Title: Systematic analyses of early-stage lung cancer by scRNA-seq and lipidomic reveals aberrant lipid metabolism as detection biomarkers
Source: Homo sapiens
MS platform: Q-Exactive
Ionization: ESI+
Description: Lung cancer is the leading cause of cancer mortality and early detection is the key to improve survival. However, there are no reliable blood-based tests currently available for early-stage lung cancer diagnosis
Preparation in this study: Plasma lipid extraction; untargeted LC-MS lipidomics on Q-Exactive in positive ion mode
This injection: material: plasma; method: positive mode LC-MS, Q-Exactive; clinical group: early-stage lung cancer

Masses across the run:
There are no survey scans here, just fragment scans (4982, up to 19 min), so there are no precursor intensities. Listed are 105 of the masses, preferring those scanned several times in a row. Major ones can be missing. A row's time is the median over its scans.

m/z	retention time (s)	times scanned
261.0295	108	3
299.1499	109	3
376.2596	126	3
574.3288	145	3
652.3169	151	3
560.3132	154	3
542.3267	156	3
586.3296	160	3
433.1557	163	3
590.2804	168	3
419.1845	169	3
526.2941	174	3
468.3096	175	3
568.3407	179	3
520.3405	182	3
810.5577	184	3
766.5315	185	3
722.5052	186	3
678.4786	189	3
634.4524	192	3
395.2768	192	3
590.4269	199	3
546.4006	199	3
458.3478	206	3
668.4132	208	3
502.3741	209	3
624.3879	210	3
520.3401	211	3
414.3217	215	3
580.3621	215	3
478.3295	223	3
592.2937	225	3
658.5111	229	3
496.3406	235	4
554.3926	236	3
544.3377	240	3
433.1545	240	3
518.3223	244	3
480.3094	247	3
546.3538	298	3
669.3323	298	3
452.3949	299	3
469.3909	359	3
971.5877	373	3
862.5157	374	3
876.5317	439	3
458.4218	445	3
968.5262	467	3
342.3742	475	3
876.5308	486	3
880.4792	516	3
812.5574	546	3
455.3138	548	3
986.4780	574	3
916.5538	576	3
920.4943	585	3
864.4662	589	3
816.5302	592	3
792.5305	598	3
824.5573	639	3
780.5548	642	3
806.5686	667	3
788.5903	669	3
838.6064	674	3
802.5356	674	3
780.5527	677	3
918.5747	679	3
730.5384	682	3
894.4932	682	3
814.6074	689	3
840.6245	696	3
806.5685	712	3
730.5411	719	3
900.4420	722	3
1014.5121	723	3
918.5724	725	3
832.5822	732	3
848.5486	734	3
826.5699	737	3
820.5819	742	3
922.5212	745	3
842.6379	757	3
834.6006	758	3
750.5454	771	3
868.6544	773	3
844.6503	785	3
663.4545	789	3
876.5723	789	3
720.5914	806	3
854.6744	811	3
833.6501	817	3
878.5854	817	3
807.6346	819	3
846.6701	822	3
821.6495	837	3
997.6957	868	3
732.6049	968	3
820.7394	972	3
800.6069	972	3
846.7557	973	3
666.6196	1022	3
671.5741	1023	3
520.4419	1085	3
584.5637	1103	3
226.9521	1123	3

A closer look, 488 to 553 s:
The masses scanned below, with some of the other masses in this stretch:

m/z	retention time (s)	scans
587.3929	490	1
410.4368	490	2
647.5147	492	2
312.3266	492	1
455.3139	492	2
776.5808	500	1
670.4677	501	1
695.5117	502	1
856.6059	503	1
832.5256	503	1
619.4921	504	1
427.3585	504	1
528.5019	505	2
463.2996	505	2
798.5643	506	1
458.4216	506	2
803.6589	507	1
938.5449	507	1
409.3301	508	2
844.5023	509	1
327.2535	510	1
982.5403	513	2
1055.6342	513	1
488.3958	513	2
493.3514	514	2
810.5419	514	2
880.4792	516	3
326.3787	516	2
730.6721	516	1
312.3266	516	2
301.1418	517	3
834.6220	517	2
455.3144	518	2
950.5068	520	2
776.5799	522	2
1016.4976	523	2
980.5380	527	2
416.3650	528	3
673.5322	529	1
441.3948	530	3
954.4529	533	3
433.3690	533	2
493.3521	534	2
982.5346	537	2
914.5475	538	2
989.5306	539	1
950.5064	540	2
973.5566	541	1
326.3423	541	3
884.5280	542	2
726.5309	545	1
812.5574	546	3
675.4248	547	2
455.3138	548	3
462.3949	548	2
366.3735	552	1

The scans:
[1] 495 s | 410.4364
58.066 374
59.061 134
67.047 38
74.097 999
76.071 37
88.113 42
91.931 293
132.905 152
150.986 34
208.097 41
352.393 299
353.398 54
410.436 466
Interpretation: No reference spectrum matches. Tentative formulas, best first: C27H56NO+ 0.87. The first would be C27H55NO as [M+H]+. Assuming C27H56NO+: fragments: 352.393 C24H50N+, 88.113 C5H14N+, 74.097 C4H12N+, 58.066 C3H8N+.

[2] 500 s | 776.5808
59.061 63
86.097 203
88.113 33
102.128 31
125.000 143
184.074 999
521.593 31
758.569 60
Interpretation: C42H83NO9P+; most likely C42H82NO9P as [M+H]+. No structure assigned. (p = 0.83). Class: Glycerophospholipids.
Peak assignments: 758.569: C42H81NO8P+; 184.074: C5H15NO4P+; 125.000: C2H6O4P+; 86.097: C5H12N+

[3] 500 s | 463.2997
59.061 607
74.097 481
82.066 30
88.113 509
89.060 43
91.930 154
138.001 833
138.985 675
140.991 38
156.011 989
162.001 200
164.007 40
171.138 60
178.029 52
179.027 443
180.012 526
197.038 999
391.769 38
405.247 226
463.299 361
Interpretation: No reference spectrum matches. Tentative formulas, best first: C26H43N2O3S+ 0.31. Fragments with one fitting formula: 88.113 C5H14N+, 74.097 C4H12N+, 59.061 C2H7N2+.

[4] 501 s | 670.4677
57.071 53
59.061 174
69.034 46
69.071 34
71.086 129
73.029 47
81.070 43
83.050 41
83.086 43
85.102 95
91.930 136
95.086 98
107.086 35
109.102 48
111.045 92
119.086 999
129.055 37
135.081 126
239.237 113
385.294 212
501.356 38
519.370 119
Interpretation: C40H64NO7+; most likely C40H60O7 as [M+NH4]+. No structure assigned. (p = 0.80).
Peak assignments: 519.370: C31H51O6+; 385.294: C22H41O5+; 239.237: C16H31O+; 135.081: C9H11O+; 119.086: C9H11+; 111.045: C6H7O2+; 109.102: C8H13+; 95.086: C7H11+; 85.102: C6H13+; 83.086: C6H11+; 83.050: C5H7O+; 81.070: C6H9+; 73.029: C3H5O2+; 71.086: C5H11+; 69.034: C4H5O+; 57.071: C4H9+

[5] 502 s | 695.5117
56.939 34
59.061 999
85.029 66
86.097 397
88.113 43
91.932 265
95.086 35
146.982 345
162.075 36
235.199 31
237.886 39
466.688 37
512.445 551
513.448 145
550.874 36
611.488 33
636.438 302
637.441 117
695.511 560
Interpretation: C37H73N2NaO6P+; most likely C37H73N2O6P as [M+Na]+. No structure assigned. (p = 0.78).
Peak assignments: 695.511: precursor; 636.438: C34H64NNaO6P+; 512.445: C32H59NNaO2+; 88.113: C5H14N+; 86.097: C5H12N+; 85.029: C4H5O2+; 59.061: C2H7N2+

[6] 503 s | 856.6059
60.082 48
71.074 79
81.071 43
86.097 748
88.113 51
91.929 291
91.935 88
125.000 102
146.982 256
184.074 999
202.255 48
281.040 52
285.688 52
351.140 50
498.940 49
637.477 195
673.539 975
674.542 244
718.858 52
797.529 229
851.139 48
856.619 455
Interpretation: Best ion formula, uncertain: C45H88NNaO10P+. (p = 0.83). Class: Glycerophospholipids. This ion alone may not settle the call.
Peak assignments: 856.619: precursor; 146.982: C2H5NaO4P+; 88.113: C5H14N+; 86.097: C5H12N+; 81.071: C6H9+; 60.082: C3H10N+

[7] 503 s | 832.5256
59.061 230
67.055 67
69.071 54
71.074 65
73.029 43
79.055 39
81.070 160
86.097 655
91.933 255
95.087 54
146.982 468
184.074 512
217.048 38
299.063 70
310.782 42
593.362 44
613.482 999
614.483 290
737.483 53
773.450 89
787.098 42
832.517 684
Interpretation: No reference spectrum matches. No confident formula. Fragments with one fitting formula: 95.087 C7H11+, 86.097 C5H12N+, 81.070 C6H9+, 69.071 C5H9+, 67.055 C5H7+, 59.061 C2H7N2+.

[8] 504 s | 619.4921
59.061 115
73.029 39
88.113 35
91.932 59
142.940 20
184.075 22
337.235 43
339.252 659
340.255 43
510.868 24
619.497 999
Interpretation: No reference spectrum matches. No confident formula. Fragments with one fitting formula: 88.113 C5H14N+, 73.029 C3H5O2+, 59.061 C2H7N2+.

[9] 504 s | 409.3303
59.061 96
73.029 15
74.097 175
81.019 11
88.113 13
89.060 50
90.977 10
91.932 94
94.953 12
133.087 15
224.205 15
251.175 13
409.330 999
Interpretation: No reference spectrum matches. No confident formula. Fragments with one fitting formula: 89.060 C4H9O2+, 88.113 C5H14N+, 74.097 C4H12N+, 73.029 C3H5O2+, 59.061 C2H7N2+.

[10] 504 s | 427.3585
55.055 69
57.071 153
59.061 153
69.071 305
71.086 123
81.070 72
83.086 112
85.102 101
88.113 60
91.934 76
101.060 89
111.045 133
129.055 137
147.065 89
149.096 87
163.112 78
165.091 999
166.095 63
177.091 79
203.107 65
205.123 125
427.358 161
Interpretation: C29H47O2+; most likely C29H46O2 as [M+H]+. No structure assigned. (p = 0.79). Class: Prenol lipids. A better scan would help confirm this.
Peak assignments: 427.358: precursor; 205.123: C13H17O2+; 203.107: C13H15O2+; 177.091: C11H13O2+; 165.091: C10H13O2+; 163.112: C11H15O+; 149.096: C10H13O+; 111.045: C6H7O2+; 101.060: C5H9O2+; 85.102: C6H13+; 83.086: C6H11+; 81.070: C6H9+; 71.086: C5H11+; 69.071: C5H9+; 57.071: C4H9+; 55.055: C4H7+
Possible structures for C29H46O2 [M+H]+ (probability): 0.44 CC(C)=CCCC(C)=CCCC(C)CCCC1(C)CCc2c(C)c(O)c(C)c(C)c2O1; 0.56 not listed

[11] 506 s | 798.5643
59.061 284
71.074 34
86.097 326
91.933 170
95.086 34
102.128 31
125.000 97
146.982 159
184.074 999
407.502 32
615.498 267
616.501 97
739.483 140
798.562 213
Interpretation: Best ion formula, uncertain: C42H82NNaO9P+. This ion alone may not settle the call. (p = 0.65).
Peak assignments: 798.562: precursor; 146.982: C2H5NaO4P+; 86.097: C5H12N+

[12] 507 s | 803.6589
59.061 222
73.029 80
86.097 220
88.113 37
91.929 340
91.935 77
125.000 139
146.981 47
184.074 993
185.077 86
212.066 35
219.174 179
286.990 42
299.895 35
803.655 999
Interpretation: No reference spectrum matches. No confident formula. Fragments with one fitting formula: 86.097 C5H12N+, 73.029 C3H5O2+, 59.061 C2H7N2+.

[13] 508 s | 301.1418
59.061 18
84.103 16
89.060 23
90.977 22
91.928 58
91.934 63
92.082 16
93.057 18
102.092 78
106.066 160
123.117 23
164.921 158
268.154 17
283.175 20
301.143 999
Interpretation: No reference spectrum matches. No confident formula. Fragments with one fitting formula: 123.117 C9H15+, 106.066 C7H8N+, 89.060 C4H9O2+, 59.061 C2H7N2+.

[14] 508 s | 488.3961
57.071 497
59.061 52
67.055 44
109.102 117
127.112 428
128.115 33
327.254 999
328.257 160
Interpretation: Best ion formula, uncertain: C27H54NO6+.
Peak assignments: 327.254: C19H35O4+; 127.112: C8H15O+; 109.102: C8H13+; 67.055: C5H7+; 57.071: C4H9+

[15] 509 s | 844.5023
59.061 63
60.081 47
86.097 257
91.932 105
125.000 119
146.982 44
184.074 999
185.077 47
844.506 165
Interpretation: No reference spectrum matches. No confident formula. Fragments with one fitting formula: 86.097 C5H12N+, 59.061 C2H7N2+.

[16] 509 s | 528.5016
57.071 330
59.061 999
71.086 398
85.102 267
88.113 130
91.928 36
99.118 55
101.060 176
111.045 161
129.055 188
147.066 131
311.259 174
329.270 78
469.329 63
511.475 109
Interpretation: C32H66NO4+; most likely C32H62O4 as [M+NH4]+. No structure assigned. (p = 0.90). Class: Fatty Acyls.
Peak assignments: 511.475: C32H63O4+; 329.270: C19H37O4+; 147.066: C6H11O4+; 129.055: C6H9O3+; 111.045: C6H7O2+; 101.060: C5H9O2+; 99.118: C7H15+; 85.102: C6H13+; 71.086: C5H11+; 57.071: C4H9+
Possible structures for C32H62O4 [M+NH4]+ (probability): 0.16 bis(11-methyldodecyl) hexanedioate, CC(C)CCCCCCCCCCOC(=O)CCCCC(=O)OCCCCCCCCCCC(C)C; 0.12 ditridecyl hexanedioate, CCCCCCCCCCCCCOC(=O)CCCCC(=O)OCCCCCCCCCCCCC; 0.72 not listed

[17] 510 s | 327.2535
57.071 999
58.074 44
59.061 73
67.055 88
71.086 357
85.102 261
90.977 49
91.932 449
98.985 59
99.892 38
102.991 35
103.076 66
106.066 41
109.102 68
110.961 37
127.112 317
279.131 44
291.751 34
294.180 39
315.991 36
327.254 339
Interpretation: Best ion formula, uncertain: C19H35O4+.
Peak assignments: 327.254: precursor; 127.112: C8H15O+; 109.102: C8H13+; 103.076: C5H11O2+; 85.102: C6H13+; 71.086: C5H11+; 67.055: C5H7+; 57.071: C4H9+

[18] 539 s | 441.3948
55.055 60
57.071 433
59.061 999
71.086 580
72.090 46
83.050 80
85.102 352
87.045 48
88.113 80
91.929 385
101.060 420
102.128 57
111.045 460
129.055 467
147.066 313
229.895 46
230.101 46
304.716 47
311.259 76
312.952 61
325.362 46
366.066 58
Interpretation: C27H53O4+; most likely C27H52O4 as [M+H]+. No structure assigned. (p = 0.88). Class: Fatty Acyls.
Peak assignments: 311.259: C19H35O3+; 147.066: C6H11O4+; 129.055: C6H9O3+; 111.045: C6H7O2+; 101.060: C5H9O2+; 87.045: C4H7O2+; 85.102: C6H13+; 83.050: C5H7O+; 71.086: C5H11+; 57.071: C4H9+; 55.055: C4H7+
Possible structures for C27H52O4 [M+H]+ (probability): 0.14 CCCCCCCCCCCCCOC(=O)CCCCC(=O)OCCCCCCCC (in silico); 0.86 not listed

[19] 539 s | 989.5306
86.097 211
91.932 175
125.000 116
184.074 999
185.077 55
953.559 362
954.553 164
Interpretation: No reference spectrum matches. No confident formula. Mass differences fit HCl to 953.559. Fragments with one fitting formula: 86.097 C5H12N+.

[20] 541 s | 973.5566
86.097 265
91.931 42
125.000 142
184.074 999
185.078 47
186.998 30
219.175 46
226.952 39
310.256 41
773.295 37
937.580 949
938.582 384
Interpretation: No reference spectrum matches. No confident formula. Mass differences fit HCl to 937.580. Fragments with one fitting formula: 86.097 C5H12N+.

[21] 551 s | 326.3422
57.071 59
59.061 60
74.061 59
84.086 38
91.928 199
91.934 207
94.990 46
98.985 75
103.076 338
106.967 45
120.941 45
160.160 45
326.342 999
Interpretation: Composition C21H44NO+; not identified further. A better scan would help confirm this.

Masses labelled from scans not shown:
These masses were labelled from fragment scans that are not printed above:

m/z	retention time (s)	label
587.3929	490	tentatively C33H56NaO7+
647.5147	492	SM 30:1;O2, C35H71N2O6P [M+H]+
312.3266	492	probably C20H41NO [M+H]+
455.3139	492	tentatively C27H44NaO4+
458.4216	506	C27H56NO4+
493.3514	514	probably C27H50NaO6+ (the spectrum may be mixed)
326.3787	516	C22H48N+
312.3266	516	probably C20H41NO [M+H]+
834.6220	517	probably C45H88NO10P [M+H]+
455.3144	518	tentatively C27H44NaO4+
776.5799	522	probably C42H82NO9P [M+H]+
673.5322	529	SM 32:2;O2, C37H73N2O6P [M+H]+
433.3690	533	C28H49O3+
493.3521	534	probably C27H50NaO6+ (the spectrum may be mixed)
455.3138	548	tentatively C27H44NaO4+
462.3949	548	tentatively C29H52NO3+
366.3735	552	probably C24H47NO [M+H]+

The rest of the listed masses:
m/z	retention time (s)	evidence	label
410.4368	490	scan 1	unlabelled
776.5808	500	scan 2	probably C42H82NO9P [M+H]+
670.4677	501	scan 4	probably C40H60O7 [M+NH4]+
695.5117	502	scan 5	probably C37H73N2O6P [M+Na]+
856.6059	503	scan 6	tentatively C45H88NNaO10P+
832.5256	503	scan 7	unlabelled
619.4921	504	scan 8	unlabelled
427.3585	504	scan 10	probably C29H46O2 [M+H]+
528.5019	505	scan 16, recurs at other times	probably C32H62O4 [M+NH4]+ (perhaps background, or a peak's tail)
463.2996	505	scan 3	unlabelled
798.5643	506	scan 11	tentatively C42H82NNaO9P+
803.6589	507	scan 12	unlabelled
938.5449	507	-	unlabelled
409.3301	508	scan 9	unlabelled
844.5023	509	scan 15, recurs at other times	unlabelled (perhaps background, or a peak's tail)
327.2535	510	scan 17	tentatively C19H35O4+
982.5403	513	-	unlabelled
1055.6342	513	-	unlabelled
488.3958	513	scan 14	tentatively C27H54NO6+
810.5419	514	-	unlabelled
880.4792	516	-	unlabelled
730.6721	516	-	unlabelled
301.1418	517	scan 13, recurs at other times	unlabelled (perhaps background, or a peak's tail)
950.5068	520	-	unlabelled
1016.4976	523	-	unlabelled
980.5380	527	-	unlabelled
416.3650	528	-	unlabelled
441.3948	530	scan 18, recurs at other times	probably C27H52O4 [M+H]+ (perhaps background, or a peak's tail)
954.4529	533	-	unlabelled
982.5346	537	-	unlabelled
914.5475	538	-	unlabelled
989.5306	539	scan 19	unlabelled
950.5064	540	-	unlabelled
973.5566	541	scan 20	unlabelled
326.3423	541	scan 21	probably C21H44NO+
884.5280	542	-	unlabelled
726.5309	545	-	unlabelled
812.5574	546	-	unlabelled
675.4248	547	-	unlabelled